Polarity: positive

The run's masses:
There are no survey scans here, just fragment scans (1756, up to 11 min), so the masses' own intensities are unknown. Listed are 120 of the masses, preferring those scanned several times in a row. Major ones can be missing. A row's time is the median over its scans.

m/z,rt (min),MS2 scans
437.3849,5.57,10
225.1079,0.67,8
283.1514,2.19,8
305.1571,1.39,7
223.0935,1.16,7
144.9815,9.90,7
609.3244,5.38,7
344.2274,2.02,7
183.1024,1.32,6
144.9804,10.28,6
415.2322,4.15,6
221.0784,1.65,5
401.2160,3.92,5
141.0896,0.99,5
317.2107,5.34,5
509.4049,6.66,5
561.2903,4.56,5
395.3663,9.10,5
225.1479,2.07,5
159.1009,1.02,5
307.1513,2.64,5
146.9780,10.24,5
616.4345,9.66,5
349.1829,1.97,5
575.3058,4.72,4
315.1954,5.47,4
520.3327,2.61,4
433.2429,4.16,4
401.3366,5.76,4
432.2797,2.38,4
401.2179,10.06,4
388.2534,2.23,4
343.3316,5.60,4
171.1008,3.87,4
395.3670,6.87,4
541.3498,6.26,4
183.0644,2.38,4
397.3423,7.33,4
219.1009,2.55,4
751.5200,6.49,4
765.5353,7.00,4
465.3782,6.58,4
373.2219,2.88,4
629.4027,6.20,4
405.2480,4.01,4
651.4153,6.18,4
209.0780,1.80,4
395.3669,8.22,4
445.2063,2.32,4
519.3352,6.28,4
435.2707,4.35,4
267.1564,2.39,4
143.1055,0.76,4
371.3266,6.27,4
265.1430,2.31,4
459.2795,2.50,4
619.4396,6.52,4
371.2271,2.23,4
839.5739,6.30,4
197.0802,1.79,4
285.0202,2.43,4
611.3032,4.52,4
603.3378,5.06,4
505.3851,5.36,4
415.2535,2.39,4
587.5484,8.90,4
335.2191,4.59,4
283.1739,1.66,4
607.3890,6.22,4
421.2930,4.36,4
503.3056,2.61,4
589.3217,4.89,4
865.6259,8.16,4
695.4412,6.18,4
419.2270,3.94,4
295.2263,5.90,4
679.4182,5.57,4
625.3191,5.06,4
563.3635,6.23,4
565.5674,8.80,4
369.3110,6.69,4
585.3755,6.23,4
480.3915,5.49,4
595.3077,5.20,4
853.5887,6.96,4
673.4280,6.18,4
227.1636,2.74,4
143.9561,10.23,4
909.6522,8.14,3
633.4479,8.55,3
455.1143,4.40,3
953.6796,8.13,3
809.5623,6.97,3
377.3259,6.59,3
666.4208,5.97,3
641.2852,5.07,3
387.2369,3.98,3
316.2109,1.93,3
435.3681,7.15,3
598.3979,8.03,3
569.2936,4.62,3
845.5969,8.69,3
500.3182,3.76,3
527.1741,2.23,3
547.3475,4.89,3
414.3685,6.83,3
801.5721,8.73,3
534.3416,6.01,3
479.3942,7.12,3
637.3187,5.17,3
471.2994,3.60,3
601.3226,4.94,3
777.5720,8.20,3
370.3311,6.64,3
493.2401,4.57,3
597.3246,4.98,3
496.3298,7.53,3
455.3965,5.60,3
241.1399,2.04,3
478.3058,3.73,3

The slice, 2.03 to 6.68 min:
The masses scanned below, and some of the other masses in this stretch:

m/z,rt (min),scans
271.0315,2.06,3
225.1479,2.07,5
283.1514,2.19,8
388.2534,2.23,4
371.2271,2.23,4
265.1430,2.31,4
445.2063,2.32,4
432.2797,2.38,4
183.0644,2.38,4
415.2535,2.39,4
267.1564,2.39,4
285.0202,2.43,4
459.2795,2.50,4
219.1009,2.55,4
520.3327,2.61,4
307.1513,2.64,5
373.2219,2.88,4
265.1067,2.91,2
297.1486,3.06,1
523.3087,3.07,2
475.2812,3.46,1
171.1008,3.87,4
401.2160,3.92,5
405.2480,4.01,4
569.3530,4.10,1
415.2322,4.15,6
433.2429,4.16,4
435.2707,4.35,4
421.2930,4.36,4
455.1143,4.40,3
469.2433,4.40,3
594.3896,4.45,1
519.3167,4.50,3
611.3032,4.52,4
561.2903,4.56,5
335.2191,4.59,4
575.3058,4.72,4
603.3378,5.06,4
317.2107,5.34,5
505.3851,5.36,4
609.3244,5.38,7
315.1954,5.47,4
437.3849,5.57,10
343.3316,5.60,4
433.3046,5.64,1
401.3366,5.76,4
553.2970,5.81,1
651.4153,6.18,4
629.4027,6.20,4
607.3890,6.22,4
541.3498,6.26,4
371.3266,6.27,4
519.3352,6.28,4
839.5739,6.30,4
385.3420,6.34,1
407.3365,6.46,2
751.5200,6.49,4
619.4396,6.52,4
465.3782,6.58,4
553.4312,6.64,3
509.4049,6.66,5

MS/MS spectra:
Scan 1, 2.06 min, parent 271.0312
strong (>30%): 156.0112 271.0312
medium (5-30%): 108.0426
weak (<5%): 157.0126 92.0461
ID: Level 2: sulfamethizole | C9H10N4O2S2 | [M+H]+ | Cc1nnc(NS(=O)(=O)c2ccc(N)cc2)s1 No standard was run, so an isomer is possible.

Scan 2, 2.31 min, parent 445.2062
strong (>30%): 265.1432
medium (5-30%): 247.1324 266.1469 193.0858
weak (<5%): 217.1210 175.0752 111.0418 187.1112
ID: Losses: C6H12O6 (a hexose) to 265.1432. C21H32O10, [M+H]+, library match (level 2). SMILES CC(C=CC1(O)C2(C)COC1(C)CC(OC1OC(CO)C(O)C(O)C1O)C2)=CC(=O)O Regioisomers cannot be ruled out by MS2.

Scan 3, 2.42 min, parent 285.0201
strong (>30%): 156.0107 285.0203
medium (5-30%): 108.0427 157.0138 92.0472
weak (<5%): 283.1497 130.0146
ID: C10H9ClN4O2S, seen as [M+H]+; assigned to Sulfachloropyridazine, Nc1ccc(S(=O)(=O)Nc2ccc(Cl)nn2)cc1. Class: Benzene and substituted derivatives.
Ranked candidates for C10H9ClN4O2S [M+H]+: Sulfachloropyridazine, Nc1ccc(S(=O)(=O)Nc2ccc(Cl)nn2)cc1, p=91% | Sulfaclozine, Nc1ccc(S(=O)(=O)Nc2cncc(Cl)n2)cc1, p=4% | not listed, p=5%

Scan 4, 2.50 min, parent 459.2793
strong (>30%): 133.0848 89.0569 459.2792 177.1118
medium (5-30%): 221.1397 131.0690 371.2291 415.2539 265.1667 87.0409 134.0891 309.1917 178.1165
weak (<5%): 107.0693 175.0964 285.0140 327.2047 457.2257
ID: Fragment formulas: 175.0964 C8H15O4+, 131.0690 C6H11O3+, 107.0693 C4H11O3+. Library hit: decaethylene glycol; C20H42O11; [M+H]+; OCCOCCOCCOCCOCCOCCOCCOCCOCCOCCO.

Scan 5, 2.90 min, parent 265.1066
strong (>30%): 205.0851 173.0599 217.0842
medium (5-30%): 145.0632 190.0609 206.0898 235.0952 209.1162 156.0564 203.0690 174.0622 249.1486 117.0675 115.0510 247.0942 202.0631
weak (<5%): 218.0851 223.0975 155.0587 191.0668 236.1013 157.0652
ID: Assigned product ions: 217.0842 C13H13O3+, 205.0851 C12H13O3+. Composition C14H17O5+; not identified further.

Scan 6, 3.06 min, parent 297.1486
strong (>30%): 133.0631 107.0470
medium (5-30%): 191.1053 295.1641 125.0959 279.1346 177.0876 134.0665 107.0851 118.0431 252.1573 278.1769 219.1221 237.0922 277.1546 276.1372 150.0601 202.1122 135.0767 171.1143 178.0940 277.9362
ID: Assigned product ions: 191.1053 C12H15O2+, 133.0631 C9H9O+, 125.0959 C8H13O+. Composition C19H21O3+; not identified further.
Ranked candidates for C19H20O3 [M+H]+: 1,7-bis(4-hydroxyphenyl)-6-hepten-3-one, O=C(CCC=Cc1ccc(O)cc1)CCc1ccc(O)cc1, p=9% | Oc1ccc(CCC2CC=CC(c3ccc(O)cc3)O2)cc1, p=5% | not listed, p=86%

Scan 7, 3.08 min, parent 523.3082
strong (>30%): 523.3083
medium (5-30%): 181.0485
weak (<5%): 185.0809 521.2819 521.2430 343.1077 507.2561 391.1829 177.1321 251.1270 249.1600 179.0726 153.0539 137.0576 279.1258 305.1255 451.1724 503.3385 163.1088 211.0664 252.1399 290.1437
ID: By mass alone: 153.0539 C8H9O3+.

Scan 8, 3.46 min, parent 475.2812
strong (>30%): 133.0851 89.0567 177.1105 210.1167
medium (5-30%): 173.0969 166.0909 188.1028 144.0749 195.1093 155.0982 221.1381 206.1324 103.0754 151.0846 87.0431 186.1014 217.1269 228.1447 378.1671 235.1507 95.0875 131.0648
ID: By mass alone: 103.0754 C5H11O2+, 87.0431 C4H7O2+.

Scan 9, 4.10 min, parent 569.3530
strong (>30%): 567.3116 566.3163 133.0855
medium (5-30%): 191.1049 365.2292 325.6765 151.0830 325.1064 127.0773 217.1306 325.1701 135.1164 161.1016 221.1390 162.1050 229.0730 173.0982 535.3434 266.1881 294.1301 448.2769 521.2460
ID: By mass alone: 135.1164 C10H15+.

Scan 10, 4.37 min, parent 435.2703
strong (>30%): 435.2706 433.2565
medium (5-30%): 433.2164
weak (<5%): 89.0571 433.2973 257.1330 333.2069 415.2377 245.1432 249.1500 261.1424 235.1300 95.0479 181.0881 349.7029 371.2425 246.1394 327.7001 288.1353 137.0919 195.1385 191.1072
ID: Best ion formula, uncertain: C23H40NaO6+. A better scan would help confirm this.

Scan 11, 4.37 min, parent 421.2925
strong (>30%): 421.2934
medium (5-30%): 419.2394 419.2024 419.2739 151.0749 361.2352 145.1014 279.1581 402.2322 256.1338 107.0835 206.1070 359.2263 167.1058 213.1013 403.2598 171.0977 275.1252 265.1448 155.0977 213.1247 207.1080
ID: Best ion formula, uncertain: C25H41O5+. A better scan would help confirm this.

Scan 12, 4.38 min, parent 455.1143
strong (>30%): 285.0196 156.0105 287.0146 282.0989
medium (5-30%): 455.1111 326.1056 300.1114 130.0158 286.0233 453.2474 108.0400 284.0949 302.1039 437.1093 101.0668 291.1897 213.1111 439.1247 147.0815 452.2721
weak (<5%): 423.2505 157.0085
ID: Fragment formulas: 326.1056 C15H21ClN3OS+, 285.0196 C10H10ClN4O2S+, 282.0989 C13H17ClN3O2+, 156.0105 C6H6NO2S+. C19H24ClN4O5S+; most likely C19H23ClN4O5S as [M+H]+. No structure assigned.
Ranked candidates for C19H23ClN4O5S [M+H]+: O=C(O)CCCCCCCC(=O)Nc1ccc(S(=O)(=O)Nc2ccc(Cl)nn2)cc1 (in silico), p=18% | not listed, p=82%

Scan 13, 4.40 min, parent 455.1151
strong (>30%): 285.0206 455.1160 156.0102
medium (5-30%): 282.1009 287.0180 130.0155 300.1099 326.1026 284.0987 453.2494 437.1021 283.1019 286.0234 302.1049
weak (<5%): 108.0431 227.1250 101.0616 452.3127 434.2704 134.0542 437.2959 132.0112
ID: Fragments: 437.1021 C19H22ClN4O4S+, 300.1099 C13H19ClN3O3+, 284.0987 C9H19ClN3O5+, 156.0102 C6H6NO2S+, 130.0155 C4H5ClN3+, 108.0431 C6H6NO+. C19H24ClN4O5S+; most likely C19H23ClN4O5S as [M+H]+. No structure assigned.
Ranked candidates for C19H23ClN4O5S [M+H]+: O=C(O)CCCCCCCC(=O)Nc1ccc(S(=O)(=O)Nc2ccc(Cl)nn2)cc1 (in silico), p=18% | not listed, p=82%

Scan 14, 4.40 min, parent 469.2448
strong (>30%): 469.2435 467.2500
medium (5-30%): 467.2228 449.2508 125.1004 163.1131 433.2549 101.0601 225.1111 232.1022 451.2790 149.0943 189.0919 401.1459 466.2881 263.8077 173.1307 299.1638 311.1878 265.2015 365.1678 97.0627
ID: By mass alone: 173.1307 C13H17+.

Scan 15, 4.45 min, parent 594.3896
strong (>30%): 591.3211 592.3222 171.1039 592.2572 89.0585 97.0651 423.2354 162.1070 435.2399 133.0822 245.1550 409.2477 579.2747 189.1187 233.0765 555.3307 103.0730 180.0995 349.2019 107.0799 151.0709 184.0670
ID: By mass alone: 89.0585 C4H9O2+.

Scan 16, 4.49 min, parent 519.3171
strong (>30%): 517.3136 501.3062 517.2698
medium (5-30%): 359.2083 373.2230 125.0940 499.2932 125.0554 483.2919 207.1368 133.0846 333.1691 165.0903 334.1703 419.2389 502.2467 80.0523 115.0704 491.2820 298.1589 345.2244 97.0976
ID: Losses from the precursor: C2H4 to 491.2820, 2 H2O to 483.2919.

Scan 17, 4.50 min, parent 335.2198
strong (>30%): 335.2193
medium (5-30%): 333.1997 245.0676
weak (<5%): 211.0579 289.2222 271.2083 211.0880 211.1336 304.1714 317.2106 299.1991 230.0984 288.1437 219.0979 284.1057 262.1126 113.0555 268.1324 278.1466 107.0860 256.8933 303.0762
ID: Best ion formula, uncertain: C18H32NaO4+. A better scan would help confirm this.

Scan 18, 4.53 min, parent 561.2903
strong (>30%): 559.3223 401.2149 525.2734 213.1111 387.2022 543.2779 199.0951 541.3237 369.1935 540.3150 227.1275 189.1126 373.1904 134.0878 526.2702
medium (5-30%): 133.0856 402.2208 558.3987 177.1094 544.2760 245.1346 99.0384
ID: Fragments: 543.2779 C27H43O11+, 401.2149 C20H33O8+, 213.1111 C11H17O4+. Best ion formula, uncertain: C27H45O12+.

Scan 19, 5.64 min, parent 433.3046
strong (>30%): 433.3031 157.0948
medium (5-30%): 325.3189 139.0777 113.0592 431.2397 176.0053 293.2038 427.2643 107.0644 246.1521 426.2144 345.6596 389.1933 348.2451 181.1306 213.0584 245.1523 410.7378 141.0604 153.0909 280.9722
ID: Best ion formula, uncertain: C25H41N2O4+. A better scan would help confirm this.

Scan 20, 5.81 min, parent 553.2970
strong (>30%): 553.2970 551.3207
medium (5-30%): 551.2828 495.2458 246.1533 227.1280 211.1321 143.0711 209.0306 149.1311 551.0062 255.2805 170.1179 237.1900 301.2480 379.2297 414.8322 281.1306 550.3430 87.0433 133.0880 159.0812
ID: By mass alone: 149.1311 C11H17+, 87.0433 C4H7O2+.

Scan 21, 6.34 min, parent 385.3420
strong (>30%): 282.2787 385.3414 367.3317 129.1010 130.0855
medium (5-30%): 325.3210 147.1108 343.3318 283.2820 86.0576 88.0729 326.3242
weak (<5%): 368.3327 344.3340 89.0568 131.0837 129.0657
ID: C22H45N2O3+; most likely C22H44N2O3 as [M+H]+. No structure assigned.
Ranked candidates for C22H44N2O3 [M+H]+: CCCCCCCCCCCCCCCC(=O)NCCN(CCO)C(C)=O (in silico), p=16% | not listed, p=84%

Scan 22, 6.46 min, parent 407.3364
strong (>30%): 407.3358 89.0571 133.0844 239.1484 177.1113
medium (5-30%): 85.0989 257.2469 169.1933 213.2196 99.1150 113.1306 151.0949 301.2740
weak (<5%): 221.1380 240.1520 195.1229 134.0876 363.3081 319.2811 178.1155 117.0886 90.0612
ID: Assigned product ions: 239.1484 C10H23O6+, 169.1933 C12H25+. [M+H]+ of Laureth-5 (C22H46O6); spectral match. CCCCCCCCCCCCOCCOCCOCCOCCOCCO Branching and double-bond position are not determined by this spectrum.

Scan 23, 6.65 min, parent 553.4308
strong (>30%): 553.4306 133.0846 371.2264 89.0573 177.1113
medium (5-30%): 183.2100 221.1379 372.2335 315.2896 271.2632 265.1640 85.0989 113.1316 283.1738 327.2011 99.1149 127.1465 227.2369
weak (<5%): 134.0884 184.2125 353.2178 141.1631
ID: Fragment formulas: 371.2264 C16H35O9+, 265.1640 C12H25O6+, 221.1379 C10H21O5+, 183.2100 C13H27+. C29H61O9+; most likely C29H60O9 as [M+H]+. No structure assigned.
Ranked candidates for C29H60O9 [M+H]+: CCCCCCCCCCCCCOCCOCCOCCOCCOCCOCCOCCOCCO, p=36% | CC(C)CCCCCCCCCCOCCOCCOCCOCCOCCOCCOCCOCCO, p=5% | not listed, p=59%

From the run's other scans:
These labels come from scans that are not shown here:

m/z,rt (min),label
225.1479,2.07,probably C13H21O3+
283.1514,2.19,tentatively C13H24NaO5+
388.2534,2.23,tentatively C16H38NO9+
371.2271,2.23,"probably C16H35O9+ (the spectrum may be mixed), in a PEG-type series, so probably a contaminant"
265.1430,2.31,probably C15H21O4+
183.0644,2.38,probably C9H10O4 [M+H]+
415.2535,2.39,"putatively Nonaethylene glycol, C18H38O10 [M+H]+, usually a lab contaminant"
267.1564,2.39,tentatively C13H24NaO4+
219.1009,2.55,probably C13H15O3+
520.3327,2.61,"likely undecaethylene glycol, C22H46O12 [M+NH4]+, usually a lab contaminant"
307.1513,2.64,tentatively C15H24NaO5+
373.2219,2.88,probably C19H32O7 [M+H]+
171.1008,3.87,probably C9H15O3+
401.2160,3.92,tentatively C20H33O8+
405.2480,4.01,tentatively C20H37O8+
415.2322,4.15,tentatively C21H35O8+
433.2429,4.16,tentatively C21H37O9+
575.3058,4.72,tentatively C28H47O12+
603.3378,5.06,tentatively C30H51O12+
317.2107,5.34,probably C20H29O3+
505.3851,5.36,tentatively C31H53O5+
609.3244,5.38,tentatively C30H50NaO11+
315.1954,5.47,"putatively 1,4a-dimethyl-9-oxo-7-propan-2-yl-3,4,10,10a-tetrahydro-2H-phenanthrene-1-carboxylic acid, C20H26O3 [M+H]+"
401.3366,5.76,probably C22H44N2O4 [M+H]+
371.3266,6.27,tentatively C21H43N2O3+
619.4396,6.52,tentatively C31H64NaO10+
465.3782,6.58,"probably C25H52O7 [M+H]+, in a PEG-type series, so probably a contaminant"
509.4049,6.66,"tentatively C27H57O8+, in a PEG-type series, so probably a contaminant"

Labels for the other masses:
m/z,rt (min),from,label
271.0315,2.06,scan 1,"putatively sulfamethizole, C9H10N4O2S2 [M+H]+, often an added standard"
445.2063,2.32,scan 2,"putatively CC(C=CC1(O)C2(C)COC1(C)CC(OC1OC(CO)C(O)C(O)C1O)C2)=CC(=O)O or an isomer, C21H32O10 [M+H]+"
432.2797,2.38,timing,"probably [M+NH4]+ of the molecule that gives 415.2535 (putatively Nonaethylene glycol), usually a lab contaminant"
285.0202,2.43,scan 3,"Sulfachloropyridazine, C10H9ClN4O2S [M+H]+, often an added standard"
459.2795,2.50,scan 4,"putatively decaethylene glycol, C20H42O11 [M+H]+, usually a lab contaminant"
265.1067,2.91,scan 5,C14H17O5+
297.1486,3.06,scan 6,C19H21O3+
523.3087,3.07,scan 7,unassigned
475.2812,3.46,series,"likely a PEG-type polymer or detergent, in a series with steps of C2H4O"
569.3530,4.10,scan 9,unassigned
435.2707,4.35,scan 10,tentatively C23H40NaO6+
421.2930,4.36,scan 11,tentatively C25H41O5+
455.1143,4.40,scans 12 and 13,probably C19H23ClN4O5S [M+H]+
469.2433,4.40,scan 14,unassigned
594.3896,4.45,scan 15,unassigned
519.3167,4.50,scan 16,unassigned
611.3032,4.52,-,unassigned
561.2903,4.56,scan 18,tentatively C27H45O12+
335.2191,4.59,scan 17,tentatively C18H32NaO4+
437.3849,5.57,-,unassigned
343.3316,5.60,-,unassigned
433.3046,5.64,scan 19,tentatively C25H41N2O4+
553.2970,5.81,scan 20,unassigned
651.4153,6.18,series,"likely a PEG-type polymer or detergent, in a series with steps of C2H4O"
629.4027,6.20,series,"likely a PEG-type polymer or detergent, in a series with steps of C2H4O"
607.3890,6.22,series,"likely a PEG-type polymer or detergent, in a series with steps of C2H4O"
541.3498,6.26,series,"likely a PEG-type polymer or detergent, in a series with steps of C2H4O"
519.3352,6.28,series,"likely a PEG-type polymer or detergent, in a series with steps of C2H4O"
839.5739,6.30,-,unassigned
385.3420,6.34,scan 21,probably C22H44N2O3 [M+H]+
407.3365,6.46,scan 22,"putatively Laureth-5 or an isomer, C22H46O6 [M+H]+, usually a lab contaminant"
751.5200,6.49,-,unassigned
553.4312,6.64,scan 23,"probably C29H60O9 [M+H]+, in a PEG-type series, so probably a contaminant"

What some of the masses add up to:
- At 2.39 min, 2 masses probably come from one molecule, putatively Nonaethylene glycol (C18H38O10), usually a lab contaminant: 415.2535 [M+H]+ and 432.2797 [M+NH4]+.